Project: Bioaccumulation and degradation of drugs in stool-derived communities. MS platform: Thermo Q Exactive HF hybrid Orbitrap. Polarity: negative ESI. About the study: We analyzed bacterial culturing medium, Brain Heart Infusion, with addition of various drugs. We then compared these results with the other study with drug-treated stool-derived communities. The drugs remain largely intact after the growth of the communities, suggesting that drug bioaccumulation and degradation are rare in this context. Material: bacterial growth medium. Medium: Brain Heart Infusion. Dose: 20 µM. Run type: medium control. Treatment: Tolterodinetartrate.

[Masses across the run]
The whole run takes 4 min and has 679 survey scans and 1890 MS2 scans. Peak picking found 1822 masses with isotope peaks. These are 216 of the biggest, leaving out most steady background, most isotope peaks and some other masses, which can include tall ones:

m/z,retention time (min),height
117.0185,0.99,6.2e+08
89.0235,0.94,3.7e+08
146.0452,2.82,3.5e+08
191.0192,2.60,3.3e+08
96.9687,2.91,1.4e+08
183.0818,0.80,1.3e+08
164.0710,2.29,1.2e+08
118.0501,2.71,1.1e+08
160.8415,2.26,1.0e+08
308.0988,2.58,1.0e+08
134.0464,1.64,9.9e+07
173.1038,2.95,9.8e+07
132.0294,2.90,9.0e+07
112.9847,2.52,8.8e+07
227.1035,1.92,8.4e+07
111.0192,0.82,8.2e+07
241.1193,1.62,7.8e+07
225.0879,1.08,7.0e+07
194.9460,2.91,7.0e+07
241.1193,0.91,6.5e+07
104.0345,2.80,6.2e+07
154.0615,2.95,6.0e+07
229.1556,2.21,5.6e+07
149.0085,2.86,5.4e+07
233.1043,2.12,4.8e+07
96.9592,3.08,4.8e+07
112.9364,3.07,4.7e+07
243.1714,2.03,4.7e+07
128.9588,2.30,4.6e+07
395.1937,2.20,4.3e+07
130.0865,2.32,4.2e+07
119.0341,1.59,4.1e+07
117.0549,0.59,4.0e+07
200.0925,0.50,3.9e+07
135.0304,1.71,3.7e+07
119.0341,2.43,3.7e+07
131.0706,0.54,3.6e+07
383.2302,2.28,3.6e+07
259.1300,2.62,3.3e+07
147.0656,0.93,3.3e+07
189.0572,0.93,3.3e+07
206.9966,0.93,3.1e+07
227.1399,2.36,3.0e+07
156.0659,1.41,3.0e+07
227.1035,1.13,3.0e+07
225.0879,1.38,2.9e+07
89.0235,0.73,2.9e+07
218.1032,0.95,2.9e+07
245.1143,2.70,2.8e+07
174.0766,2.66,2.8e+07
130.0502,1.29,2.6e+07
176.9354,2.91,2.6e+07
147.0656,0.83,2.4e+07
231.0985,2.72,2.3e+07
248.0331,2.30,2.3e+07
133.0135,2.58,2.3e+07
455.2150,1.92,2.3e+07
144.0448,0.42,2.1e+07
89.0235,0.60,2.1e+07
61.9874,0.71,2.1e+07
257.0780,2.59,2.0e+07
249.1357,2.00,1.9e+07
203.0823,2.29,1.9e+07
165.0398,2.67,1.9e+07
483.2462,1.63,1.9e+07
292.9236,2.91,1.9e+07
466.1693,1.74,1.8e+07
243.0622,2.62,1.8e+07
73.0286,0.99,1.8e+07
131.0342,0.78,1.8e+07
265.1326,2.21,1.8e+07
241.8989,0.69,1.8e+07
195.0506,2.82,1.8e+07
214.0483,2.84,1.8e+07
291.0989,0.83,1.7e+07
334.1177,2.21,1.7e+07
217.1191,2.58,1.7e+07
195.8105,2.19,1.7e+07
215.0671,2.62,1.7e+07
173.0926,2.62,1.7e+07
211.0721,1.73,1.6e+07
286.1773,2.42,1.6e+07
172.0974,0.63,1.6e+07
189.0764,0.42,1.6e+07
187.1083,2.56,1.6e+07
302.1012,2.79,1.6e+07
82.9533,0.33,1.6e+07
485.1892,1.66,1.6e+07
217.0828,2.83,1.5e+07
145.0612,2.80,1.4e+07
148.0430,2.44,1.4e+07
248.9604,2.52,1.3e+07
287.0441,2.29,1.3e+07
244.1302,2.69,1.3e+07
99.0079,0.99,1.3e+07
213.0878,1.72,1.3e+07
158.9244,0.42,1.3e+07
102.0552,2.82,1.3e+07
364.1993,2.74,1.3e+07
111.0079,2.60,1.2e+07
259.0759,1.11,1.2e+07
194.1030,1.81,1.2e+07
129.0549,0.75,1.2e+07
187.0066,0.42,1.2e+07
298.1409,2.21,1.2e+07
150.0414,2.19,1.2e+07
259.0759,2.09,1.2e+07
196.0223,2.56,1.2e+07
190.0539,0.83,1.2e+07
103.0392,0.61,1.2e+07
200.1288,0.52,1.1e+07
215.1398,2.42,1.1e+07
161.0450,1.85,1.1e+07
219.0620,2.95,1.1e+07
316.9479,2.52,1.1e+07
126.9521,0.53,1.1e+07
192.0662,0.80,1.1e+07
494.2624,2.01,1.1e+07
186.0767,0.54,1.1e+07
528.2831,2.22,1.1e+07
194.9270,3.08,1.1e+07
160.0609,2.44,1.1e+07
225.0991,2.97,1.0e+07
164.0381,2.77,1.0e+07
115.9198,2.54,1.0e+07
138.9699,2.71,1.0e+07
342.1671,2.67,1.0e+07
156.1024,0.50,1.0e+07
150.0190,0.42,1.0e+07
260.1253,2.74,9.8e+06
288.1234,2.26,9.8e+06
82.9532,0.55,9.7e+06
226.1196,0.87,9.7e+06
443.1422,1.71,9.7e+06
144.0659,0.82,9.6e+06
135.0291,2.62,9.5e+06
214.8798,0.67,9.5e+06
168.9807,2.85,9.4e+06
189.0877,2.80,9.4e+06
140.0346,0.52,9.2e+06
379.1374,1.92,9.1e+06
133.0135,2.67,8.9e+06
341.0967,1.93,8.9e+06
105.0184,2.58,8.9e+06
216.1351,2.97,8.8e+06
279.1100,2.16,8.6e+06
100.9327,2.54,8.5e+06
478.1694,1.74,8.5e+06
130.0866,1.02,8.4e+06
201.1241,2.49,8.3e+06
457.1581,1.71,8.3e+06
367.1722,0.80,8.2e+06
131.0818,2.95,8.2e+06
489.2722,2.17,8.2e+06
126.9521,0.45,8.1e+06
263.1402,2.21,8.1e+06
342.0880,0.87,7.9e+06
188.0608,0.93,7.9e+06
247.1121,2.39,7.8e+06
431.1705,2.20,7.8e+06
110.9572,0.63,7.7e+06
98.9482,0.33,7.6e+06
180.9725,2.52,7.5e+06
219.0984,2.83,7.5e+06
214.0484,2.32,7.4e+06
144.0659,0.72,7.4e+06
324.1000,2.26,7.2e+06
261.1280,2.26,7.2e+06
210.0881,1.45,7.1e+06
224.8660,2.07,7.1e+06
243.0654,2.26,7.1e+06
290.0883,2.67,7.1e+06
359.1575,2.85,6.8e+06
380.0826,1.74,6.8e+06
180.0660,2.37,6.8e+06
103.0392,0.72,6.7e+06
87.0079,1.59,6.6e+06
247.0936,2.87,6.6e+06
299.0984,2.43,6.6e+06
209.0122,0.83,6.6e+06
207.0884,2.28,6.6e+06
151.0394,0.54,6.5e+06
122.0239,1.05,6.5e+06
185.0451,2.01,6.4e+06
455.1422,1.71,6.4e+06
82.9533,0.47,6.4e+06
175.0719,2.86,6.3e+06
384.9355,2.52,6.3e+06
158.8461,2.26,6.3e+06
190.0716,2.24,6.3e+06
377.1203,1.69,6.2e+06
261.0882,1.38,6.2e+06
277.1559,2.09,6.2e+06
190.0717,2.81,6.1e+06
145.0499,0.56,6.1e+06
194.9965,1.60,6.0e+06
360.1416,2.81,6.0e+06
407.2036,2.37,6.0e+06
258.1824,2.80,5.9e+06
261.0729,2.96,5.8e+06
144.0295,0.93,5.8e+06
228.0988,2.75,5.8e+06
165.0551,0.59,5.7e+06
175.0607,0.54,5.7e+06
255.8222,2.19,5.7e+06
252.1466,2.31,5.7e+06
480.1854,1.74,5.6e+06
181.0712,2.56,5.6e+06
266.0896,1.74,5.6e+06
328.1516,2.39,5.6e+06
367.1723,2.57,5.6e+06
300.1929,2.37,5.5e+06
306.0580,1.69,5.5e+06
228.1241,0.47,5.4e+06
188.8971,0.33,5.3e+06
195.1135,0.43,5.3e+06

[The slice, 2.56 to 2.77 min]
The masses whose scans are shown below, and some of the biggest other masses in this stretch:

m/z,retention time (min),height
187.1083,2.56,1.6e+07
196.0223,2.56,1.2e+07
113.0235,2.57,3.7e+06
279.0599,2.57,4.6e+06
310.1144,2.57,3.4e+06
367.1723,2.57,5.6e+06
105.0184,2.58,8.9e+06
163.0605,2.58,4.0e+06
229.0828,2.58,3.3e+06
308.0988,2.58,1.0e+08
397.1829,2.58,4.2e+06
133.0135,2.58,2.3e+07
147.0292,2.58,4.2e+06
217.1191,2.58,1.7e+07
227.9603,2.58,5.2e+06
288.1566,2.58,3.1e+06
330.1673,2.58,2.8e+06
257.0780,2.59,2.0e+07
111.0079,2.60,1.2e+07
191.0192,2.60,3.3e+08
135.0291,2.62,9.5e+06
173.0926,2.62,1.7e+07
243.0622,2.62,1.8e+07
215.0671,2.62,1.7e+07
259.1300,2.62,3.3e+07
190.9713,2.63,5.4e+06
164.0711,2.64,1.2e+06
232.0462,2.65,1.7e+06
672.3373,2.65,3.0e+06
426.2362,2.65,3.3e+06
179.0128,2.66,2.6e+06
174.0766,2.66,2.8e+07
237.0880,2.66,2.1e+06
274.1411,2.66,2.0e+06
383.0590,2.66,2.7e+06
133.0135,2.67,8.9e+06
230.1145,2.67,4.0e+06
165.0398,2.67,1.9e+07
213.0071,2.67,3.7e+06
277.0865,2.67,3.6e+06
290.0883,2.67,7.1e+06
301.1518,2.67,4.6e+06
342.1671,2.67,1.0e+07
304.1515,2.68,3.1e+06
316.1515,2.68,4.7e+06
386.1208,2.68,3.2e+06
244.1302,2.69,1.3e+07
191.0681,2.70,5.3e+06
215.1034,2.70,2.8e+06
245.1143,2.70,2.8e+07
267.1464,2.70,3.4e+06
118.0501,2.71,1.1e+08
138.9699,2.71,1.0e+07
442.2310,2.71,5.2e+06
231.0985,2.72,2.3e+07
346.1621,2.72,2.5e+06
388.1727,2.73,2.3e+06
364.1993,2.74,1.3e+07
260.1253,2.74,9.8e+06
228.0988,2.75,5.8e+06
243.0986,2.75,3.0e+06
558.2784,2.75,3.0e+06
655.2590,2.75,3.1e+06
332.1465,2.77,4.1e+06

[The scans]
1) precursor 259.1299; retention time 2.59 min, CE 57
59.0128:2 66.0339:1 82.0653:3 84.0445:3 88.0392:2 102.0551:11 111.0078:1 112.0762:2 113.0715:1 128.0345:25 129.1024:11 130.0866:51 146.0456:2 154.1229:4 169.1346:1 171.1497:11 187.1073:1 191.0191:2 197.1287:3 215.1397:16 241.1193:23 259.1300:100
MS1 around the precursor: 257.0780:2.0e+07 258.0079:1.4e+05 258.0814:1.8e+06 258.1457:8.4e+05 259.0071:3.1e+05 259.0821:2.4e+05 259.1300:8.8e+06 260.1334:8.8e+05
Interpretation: [M-H]- of C11H20N2O5; a weak lead is Leu-Glu, CC(C)CC(N)C(=O)NC(CCC(=O)O)C(=O)O or something close to it. Likely class: Carboxylic acids and derivatives.
Ranked candidates for C11H20N2O5 [M-H]-: 10% Leu-Glu, CC(C)CC(N)C(=O)NC(CCC(=O)O)C(=O)O; 7% Isoleucylglutamate, CCC(C)C(N)C(=O)NC(CCC(=O)O)C(=O)O; 83% something else
Annotated peaks: m/z 259.1300 precursor; m/z 241.1193 C11H17N2O4-; m/z 215.1397 C10H19N2O3-; m/z 197.1287 C10H17N2O2-; m/z 171.1497 C9H19N2O-; m/z 154.1229 C9H16NO-; m/z 130.0866 C6H12NO2-; m/z 129.1024 C6H13N2O-; m/z 128.0345 C5H6NO3-; m/z 102.0551 C4H8NO2-; m/z 84.0445 C4H6NO-; m/z 82.0653 C5H8N-

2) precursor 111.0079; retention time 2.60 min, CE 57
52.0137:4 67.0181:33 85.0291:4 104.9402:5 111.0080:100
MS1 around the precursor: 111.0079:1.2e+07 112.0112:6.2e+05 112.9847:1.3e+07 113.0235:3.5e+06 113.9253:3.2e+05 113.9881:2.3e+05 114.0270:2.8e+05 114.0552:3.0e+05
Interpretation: Ion C5H3O3-, likely [M-H]- of C5H4O3; structure open.
Annotated peaks: m/z 111.0080 precursor; m/z 67.0181 C4H3O-

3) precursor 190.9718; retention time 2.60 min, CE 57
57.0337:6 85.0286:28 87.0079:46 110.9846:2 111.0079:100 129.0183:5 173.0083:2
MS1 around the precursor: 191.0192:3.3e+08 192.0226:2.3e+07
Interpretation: No formula scored well. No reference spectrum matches. The spectrum may be mixed.

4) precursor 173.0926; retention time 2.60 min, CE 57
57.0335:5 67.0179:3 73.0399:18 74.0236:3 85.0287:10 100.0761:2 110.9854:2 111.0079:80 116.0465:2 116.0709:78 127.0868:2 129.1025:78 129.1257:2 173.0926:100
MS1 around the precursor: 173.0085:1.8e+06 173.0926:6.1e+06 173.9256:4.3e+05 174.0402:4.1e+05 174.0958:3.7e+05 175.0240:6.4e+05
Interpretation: [M-H]- of C7H14N2O3; a weak lead is Gly-Val, CC(C)C(NC(=O)CN)C(=O)O or something close to it. Likely class: Carboxylic acids and derivatives.
Annotated peaks: m/z 173.0926 precursor; m/z 129.1025 C6H13N2O-; m/z 116.0709 C5H10NO2-; m/z 85.0287 C4H5O2-; m/z 73.0399 C2H5N2O-; m/z 57.0335 C3H5O-

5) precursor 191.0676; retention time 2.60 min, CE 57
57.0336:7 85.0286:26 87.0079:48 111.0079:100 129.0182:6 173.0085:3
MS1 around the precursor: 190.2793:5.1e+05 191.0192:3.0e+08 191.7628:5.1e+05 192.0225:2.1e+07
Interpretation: Best ion formula, uncertain: C6H11N2O5-. The spectrum may be mixed.
Annotated peaks: m/z 129.0182 C5H5O4-; m/z 111.0079 C5H3O3-; m/z 87.0079 C3H3O3-; m/z 85.0286 C4H5O2-; m/z 57.0336 C3H5O-

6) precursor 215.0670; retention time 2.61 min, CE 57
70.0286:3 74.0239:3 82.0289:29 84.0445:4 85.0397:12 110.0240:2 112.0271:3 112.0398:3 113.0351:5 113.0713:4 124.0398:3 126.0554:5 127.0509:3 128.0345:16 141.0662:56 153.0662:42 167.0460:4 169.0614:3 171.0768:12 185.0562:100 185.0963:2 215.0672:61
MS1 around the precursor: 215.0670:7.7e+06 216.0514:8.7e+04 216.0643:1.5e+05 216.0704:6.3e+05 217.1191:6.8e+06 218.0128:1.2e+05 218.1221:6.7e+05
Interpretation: [M-H]- of C8H12N2O5; a weak lead is O=C1CCC(C(=O)NC(CO)C(=O)O)N1 or something close to it. Likely class: Carboxylic acids and derivatives. This scan alone may not settle the call.
Annotated peaks: m/z 215.0672 precursor; m/z 185.0562 C7H9N2O4-; m/z 171.0768 C7H11N2O3-; m/z 167.0460 C7H7N2O3-; m/z 153.0662 C7H9N2O2-; m/z 141.0662 C6H9N2O2-; m/z 128.0345 C5H6NO3-; m/z 126.0554 C6H8NO2-; m/z 113.0713 C5H9N2O-; m/z 113.0351 C4H5N2O2-; m/z 85.0397 C3H5N2O-; m/z 84.0445 C4H6NO-; m/z 82.0289 C4H4NO-

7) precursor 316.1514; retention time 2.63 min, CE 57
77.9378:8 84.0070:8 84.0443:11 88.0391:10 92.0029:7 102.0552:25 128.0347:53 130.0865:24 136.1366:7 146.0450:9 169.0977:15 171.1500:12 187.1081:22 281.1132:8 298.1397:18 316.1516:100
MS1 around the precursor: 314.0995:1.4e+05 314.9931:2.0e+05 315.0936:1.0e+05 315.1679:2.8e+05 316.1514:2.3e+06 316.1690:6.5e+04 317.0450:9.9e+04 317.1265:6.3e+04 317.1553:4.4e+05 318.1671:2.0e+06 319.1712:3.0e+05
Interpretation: Ion C13H22N3O6-, likely [M-H]- of C13H23N3O6; structure open.
Ranked candidates for C13H23N3O6 [M-H]-: 4% Leu-Gly-Glu, CC(C)CC(N)C(=O)NCC(=O)NC(CCC(=O)O)C(=O)O; 4% Gly-Ile-Glu, CCC(C)C(NC(=O)CN)C(=O)NC(CCC(=O)O)C(=O)O; 3% Gly-Leu-Glu, CC(C)CC(NC(=O)CN)C(=O)NC(CCC(=O)O)C(=O)O; 89% something else
Annotated peaks: m/z 316.1516 precursor; m/z 298.1397 C13H20N3O5-; m/z 281.1132 C13H17N2O5-; m/z 187.1081 C8H15N2O3-; m/z 171.1500 C9H19N2O-; m/z 169.0977 C8H13N2O2-; m/z 146.0450 C5H8NO4-; m/z 130.0865 C6H12NO2-; m/z 128.0347 C5H6NO3-; m/z 102.0552 C4H8NO2-; m/z 88.0391 C3H6NO2-; m/z 84.0443 C4H6NO-; m/z 84.0070 C3H2NO2-

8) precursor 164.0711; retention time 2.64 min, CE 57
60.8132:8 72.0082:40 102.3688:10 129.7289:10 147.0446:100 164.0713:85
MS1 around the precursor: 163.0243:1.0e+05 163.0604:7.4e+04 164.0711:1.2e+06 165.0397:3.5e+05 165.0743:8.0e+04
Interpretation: Phenylalanine, NC(Cc1ccccc1)C(=O)O; C9H11NO2, [M-H]-. No standard was run. Likely class: Carboxylic acids and derivatives.
Ranked candidates for C9H11NO2 [M-H]-: 97% Phenylalanine, NC(Cc1ccccc1)C(=O)O; 3% something else
Annotated peaks: m/z 164.0713 precursor; m/z 147.0446 C9H7O2-; m/z 72.0082 C2H2NO2-

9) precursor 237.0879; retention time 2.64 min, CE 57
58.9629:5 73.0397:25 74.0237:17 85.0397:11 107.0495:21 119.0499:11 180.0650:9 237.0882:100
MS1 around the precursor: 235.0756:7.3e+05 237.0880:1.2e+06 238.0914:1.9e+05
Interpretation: C11H14N2O4, [M-H]-: Gly-Tyr or an isomer (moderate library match). C(=O)(O)C(Cc1ccc(O)cc1)N=C(O)CN.
Annotated peaks: m/z 237.0882 precursor; m/z 180.0650 C9H10NO3-; m/z 119.0499 C8H7O-; m/z 107.0495 C7H7O-; m/z 85.0397 C3H5N2O-; m/z 74.0237 C2H4NO2-; m/z 73.0397 C2H5N2O-

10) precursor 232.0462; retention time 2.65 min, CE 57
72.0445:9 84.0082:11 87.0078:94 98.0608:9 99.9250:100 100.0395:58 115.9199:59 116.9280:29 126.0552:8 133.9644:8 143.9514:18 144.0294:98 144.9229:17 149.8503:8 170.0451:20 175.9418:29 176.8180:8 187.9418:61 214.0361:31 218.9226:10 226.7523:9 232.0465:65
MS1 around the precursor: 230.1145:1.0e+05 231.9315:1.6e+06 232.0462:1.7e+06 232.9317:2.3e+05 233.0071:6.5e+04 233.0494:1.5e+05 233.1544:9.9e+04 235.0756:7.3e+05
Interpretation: Ion C8H10NO7-, likely [M-H]- of C8H11NO7; structure open.

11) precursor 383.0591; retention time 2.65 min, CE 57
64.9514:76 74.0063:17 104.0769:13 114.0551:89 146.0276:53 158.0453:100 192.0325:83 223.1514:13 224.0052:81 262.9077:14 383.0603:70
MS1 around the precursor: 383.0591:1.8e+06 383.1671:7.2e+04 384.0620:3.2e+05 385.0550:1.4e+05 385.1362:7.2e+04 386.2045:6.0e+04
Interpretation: Best ion formula, uncertain: C12H19N2O8S2-. Likely class: Carboxylic acids and derivatives.
Annotated peaks: m/z 383.0603 precursor; m/z 224.0052 C6H10NO4S2-; m/z 192.0325 C6H10NO4S-; m/z 158.0453 C6H8NO4-; m/z 146.0276 C5H8NO2S-; m/z 114.0551 C5H8NO2-; m/z 74.0063 C2H4NS-; m/z 64.9514 HS2-

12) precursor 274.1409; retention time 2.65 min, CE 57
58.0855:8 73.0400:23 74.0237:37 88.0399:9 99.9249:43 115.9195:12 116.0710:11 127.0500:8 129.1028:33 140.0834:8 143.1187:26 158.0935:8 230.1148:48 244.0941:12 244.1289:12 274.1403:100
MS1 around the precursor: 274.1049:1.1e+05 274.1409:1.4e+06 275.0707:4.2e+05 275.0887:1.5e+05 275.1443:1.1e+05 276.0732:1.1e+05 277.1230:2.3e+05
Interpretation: Ion C11H20N3O5-, likely [M-H]- of C11H21N3O5; structure open. Likely class: Carboxylic acids and derivatives.
Annotated peaks: m/z 274.1403 precursor; m/z 244.1289 C10H18N3O4-; m/z 244.0941 C9H14N3O5-; m/z 143.1187 C7H15N2O-; m/z 129.1028 C6H13N2O-; m/z 127.0500 C5H7N2O2-; m/z 116.0710 C5H10NO2-; m/z 88.0399 C3H6NO2-; m/z 74.0237 C2H4NO2-; m/z 73.0400 C2H5N2O-

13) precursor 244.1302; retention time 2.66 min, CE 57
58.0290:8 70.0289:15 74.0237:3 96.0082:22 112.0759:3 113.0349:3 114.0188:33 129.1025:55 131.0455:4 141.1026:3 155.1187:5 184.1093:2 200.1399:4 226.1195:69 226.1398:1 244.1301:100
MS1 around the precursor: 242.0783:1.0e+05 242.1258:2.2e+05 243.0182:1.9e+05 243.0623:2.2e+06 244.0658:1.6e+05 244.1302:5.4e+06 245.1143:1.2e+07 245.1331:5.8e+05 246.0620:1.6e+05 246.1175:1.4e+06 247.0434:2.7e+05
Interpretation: The ion is C10H18N3O4-. Likely class: Carboxylic acids and derivatives.
Annotated peaks: m/z 244.1301 precursor; m/z 226.1195 C10H16N3O3-; m/z 200.1399 C9H18N3O2-; m/z 155.1187 C8H15N2O-; m/z 131.0455 C4H7N2O3-; m/z 129.1025 C6H13N2O-; m/z 114.0188 C4H4NO3-; m/z 113.0349 C4H5N2O2-; m/z 112.0759 C6H10NO-; m/z 96.0082 C4H2NO2-; m/z 74.0237 C2H4NO2-; m/z 70.0289 C3H4NO-; m/z 58.0290 C2H4NO-

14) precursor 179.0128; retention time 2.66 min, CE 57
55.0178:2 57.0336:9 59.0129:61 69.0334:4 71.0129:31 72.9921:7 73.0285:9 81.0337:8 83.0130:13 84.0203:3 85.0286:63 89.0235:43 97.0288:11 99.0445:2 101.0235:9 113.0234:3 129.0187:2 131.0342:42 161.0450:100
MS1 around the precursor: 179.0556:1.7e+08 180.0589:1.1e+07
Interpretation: No formula scored well. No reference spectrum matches. The spectrum may be mixed.

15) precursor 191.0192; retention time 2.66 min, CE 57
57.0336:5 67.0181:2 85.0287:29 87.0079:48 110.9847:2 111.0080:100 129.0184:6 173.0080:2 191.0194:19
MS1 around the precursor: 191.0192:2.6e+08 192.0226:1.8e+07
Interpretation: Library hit: Citric acid; C6H8O7; [M-H]-; O=C(O)CC(O)(CC(=O)O)C(=O)O.
Annotated peaks: m/z 191.0194 precursor; m/z 173.0080 C6H5O6-; m/z 129.0184 C5H5O4-; m/z 111.0080 C5H3O3-; m/z 87.0079 C3H3O3-; m/z 85.0287 C4H5O2-; m/z 67.0181 C4H3O-; m/z 57.0336 C3H5O-

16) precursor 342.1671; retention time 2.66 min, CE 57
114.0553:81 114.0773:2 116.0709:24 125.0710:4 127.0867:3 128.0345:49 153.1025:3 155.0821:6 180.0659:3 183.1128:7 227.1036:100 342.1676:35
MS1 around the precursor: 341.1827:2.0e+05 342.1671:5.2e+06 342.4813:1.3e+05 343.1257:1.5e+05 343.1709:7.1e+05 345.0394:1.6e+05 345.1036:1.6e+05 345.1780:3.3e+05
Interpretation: The ion is C15H24N3O6-. Likely class: Carboxylic acids and derivatives.
Annotated peaks: m/z 342.1676 precursor; m/z 227.1036 C10H15N2O4-; m/z 183.1128 C9H15N2O2-; m/z 155.0821 C7H11N2O2-; m/z 128.0345 C5H6NO3-; m/z 116.0709 C5H10NO2-; m/z 114.0553 C5H8NO2-

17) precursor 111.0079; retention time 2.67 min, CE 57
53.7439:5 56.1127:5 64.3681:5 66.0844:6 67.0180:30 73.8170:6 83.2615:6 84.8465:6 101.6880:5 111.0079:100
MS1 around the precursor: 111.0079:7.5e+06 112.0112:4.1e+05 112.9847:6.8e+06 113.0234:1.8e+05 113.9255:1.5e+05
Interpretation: Appears at about the same time as scan 15, which has this ion among its fragments, so it may be a piece formed before the scan. Going by this scan only: The ion is C5H3O3-. This scan alone may not settle the call.

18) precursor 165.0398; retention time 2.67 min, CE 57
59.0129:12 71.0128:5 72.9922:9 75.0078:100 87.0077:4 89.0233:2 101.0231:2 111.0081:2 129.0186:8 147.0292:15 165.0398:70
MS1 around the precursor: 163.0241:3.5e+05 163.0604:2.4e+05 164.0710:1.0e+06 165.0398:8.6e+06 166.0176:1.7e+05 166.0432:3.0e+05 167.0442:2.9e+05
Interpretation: The ion is C5H9O6-. Likely class: Organooxygen compounds.
Annotated peaks: m/z 165.0398 precursor; m/z 147.0292 C5H7O5-; m/z 129.0186 C5H5O4-; m/z 75.0078 C2H3O3-; m/z 72.9922 C2HO3-; m/z 71.0128 C3H3O2-; m/z 59.0129 C2H3O2-

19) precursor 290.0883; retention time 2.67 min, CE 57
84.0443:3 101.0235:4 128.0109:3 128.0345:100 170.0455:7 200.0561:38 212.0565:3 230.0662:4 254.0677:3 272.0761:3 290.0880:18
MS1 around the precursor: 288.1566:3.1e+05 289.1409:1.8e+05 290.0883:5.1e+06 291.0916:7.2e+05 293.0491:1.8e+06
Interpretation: Ion C11H16NO8-, likely [M-H]- of C11H17NO8; structure open. Likely class: Carboxylic acids and derivatives.
Annotated peaks: m/z 290.0880 precursor; m/z 230.0662 C9H12NO6-; m/z 200.0561 C8H10NO5-; m/z 170.0455 C7H8NO4-; m/z 128.0345 C5H6NO3-; m/z 101.0235 C4H5O3-

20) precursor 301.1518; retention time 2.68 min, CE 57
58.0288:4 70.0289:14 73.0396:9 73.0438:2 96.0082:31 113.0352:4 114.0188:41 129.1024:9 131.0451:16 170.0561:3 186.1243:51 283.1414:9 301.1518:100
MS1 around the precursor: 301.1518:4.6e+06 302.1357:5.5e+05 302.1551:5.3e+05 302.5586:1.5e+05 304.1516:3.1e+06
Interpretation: The ion is C12H21N4O5-.
Annotated peaks: m/z 301.1518 precursor; m/z 283.1414 C12H19N4O4-; m/z 186.1243 C8H16N3O2-; m/z 170.0561 C6H8N3O3-; m/z 131.0451 C4H7N2O3-; m/z 129.1024 C6H13N2O-; m/z 114.0188 C4H4NO3-; m/z 113.0352 C4H5N2O2-; m/z 96.0082 C4H2NO2-; m/z 73.0396 C2H5N2O-; m/z 70.0289 C3H4NO-; m/z 58.0288 C2H4NO-

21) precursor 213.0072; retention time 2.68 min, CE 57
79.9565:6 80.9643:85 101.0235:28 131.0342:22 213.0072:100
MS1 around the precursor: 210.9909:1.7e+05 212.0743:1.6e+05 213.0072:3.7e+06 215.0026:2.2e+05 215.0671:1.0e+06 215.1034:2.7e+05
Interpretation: The ion is C5H9O7S-.
Annotated peaks: m/z 213.0072 precursor; m/z 131.0342 C5H7O4-; m/z 101.0235 C4H5O3-; m/z 80.9643 HO3S-

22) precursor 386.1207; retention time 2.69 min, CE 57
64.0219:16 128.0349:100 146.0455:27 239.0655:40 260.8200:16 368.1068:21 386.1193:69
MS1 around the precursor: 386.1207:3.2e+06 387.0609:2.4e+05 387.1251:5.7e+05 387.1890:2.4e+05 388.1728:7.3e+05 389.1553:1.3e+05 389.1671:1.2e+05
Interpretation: The ion is C15H20N3O9-.
Annotated peaks: m/z 386.1193 precursor; m/z 368.1068 C15H18N3O8-; m/z 239.0655 C10H11N2O5-; m/z 146.0455 C5H8NO4-; m/z 128.0349 C5H6NO3-

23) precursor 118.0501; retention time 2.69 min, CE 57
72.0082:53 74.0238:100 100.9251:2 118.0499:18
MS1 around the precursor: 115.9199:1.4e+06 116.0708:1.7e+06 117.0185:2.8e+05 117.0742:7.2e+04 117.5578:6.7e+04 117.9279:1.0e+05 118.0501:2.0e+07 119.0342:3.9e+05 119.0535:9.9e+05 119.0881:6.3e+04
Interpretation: threonine, CC(O)C(N)C(=O)O; C4H9NO3, [M-H]-. No standard was run. Likely class: Carboxylic acids and derivatives.
Ranked candidates for C4H9NO3 [M-H]-: 93% threonine, CC(O)C(N)C(=O)O; 7% something else
Annotated peaks: m/z 118.0499 precursor; m/z 74.0238 C2H4NO2- glycinate; m/z 72.0082 C2H2NO2-

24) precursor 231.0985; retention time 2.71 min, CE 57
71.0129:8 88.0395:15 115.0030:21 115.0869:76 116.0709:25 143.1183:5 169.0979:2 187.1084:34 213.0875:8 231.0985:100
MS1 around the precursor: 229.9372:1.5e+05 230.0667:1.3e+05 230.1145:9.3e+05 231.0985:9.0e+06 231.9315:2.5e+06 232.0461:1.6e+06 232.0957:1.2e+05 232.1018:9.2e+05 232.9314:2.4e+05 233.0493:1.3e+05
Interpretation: The ion is C9H15N2O5-.
Annotated peaks: m/z 231.0985 precursor; m/z 213.0875 C9H13N2O4-; m/z 187.1084 C8H15N2O3-; m/z 143.1183 C7H15N2O-; m/z 116.0709 C5H10NO2-; m/z 115.0869 C5H11N2O-; m/z 115.0030 C4H3O4-; m/z 88.0395 C3H6NO2-; m/z 71.0129 C3H3O2-

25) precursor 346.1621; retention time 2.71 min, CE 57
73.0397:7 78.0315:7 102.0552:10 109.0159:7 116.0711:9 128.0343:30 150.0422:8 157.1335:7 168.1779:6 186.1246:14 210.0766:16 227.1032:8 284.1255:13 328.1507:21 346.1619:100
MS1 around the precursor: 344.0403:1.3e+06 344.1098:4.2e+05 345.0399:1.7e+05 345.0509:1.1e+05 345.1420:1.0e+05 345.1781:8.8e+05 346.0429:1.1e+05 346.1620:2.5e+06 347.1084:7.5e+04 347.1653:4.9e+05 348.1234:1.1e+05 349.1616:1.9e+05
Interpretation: Ion C14H24N3O7-, likely [M-H]- of C14H25N3O7; structure open. Likely class: Polypeptides.
Ranked candidates for C14H25N3O7 [M-H]-: 24% Thr-Val-Glu, CC(C)C(NC(=O)C(N)C(C)O)C(=O)NC(CCC(=O)O)C(=O)O; 76% something else
Annotated peaks: m/z 346.1619 precursor; m/z 328.1507 C14H22N3O6-; m/z 284.1255 C12H18N3O5-; m/z 227.1032 C10H15N2O4-; m/z 210.0766 C10H12NO4-; m/z 186.1246 C8H16N3O2-; m/z 157.1335 C8H17N2O-; m/z 128.0343 C5H6NO3-; m/z 116.0711 C5H10NO2-; m/z 102.0552 C4H8NO2-; m/z 73.0397 C2H5N2O-

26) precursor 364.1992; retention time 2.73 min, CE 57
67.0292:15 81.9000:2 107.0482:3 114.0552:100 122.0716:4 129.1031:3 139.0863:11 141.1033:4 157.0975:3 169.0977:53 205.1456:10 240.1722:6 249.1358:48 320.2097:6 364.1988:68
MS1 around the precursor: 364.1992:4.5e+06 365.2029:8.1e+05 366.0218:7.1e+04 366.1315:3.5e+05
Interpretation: The ion is C17H26N5O4-.
Annotated peaks: m/z 364.1988 precursor; m/z 320.2097 C16H26N5O2-; m/z 249.1358 C12H17N4O2-; m/z 169.0977 C8H13N2O2-; m/z 141.1033 C7H13N2O-; m/z 139.0863 C7H11N2O-; m/z 122.0716 C6H8N3-; m/z 114.0552 C5H8NO2-; m/z 67.0292 C3H3N2-

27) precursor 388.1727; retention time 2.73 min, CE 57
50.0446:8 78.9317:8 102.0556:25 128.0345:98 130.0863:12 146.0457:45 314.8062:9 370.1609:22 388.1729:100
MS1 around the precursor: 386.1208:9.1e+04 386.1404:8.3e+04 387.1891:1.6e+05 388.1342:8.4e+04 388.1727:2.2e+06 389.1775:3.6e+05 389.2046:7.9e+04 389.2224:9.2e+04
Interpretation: The ion is C16H26N3O8-.
Annotated peaks: m/z 388.1729 precursor; m/z 370.1609 C16H24N3O7-; m/z 146.0457 C5H8NO4-; m/z 130.0863 C6H12NO2-; m/z 128.0345 C5H6NO3-; m/z 102.0556 C4H8NO2-

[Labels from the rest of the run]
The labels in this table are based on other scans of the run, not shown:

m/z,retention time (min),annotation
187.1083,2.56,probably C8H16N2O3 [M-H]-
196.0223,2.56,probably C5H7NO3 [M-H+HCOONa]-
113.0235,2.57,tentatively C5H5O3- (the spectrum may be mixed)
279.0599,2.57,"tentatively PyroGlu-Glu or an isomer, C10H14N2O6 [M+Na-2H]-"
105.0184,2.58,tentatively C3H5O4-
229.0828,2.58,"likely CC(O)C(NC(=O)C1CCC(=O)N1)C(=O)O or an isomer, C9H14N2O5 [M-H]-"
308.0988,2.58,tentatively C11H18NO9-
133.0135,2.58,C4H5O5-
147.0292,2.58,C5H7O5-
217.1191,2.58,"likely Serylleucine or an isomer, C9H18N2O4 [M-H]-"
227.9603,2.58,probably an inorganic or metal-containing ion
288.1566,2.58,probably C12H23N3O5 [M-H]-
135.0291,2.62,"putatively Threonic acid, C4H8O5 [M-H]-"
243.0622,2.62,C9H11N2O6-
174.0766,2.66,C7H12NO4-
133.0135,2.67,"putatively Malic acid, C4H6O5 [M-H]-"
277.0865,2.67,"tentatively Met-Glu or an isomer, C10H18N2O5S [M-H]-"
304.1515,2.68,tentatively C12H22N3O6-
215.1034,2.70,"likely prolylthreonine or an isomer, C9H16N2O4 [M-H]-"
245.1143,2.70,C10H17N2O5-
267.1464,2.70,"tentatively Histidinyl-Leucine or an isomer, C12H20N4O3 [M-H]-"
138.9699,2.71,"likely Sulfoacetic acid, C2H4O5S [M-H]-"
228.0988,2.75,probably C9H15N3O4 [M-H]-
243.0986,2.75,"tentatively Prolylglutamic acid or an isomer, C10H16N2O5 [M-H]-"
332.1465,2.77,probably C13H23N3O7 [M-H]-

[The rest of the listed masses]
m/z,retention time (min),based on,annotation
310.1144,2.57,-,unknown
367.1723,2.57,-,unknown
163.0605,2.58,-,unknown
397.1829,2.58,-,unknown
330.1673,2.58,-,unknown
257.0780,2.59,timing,probably [M-H]- of the molecule that gives 279.0599 (tentatively PyroGlu-Glu or an isomer)
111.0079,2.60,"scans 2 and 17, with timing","C5H3O3-, probably an in-source fragment of the molecule that gives 191.0192 (putatively Citric acid)"
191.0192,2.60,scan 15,"putatively Citric acid, C6H8O7 [M-H]-"
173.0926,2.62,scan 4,"tentatively Gly-Val or an isomer, C7H14N2O3 [M-H]-"
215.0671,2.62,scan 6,"tentatively O=C1CCC(C(=O)NC(CO)C(=O)O)N1 or an isomer, C8H12N2O5 [M-H]-"
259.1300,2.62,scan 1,"tentatively Leu-Glu or an isomer, C11H20N2O5 [M-H]-"
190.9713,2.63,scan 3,unknown
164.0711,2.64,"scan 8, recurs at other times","Phenylalanine, C9H11NO2 [M-H]- (perhaps background, or a peak's tail)"
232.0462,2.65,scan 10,probably C8H11NO7 [M-H]-
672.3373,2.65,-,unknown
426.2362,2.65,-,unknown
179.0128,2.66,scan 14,unknown
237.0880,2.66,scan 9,"tentatively Gly-Tyr or an isomer, C11H14N2O4 [M-H]-"
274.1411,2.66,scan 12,probably C11H21N3O5 [M-H]-
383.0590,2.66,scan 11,tentatively C12H19N2O8S2-
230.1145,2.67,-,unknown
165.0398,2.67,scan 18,C5H9O6-
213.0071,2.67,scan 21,C5H9O7S-
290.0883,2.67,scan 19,probably C11H17NO8 [M-H]-
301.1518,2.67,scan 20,C12H21N4O5-
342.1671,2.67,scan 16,C15H24N3O6-
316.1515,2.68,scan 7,probably C13H23N3O6 [M-H]-
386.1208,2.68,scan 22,C15H20N3O9-
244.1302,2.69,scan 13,C10H18N3O4-
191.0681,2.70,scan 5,tentatively C6H11N2O5- (the spectrum may be mixed)
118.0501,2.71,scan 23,"threonine, C4H9NO3 [M-H]-"
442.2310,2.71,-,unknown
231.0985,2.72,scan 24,C9H15N2O5-
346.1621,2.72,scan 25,probably C14H25N3O7 [M-H]-
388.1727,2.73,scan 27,C16H26N3O8-
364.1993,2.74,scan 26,C17H26N5O4-
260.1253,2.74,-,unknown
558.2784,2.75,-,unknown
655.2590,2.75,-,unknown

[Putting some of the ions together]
- At 2.57 min, 2 masses probably come from one molecule, tentatively PyroGlu-Glu or an isomer (C10H14N2O6): 279.0599 [M+Na-2H]- and 257.0780 [M-H]-.
- At 2.60 min, 2 masses probably come from one molecule, putatively Citric acid (C6H8O7): 191.0192 [M-H]- and 111.0079 fragment.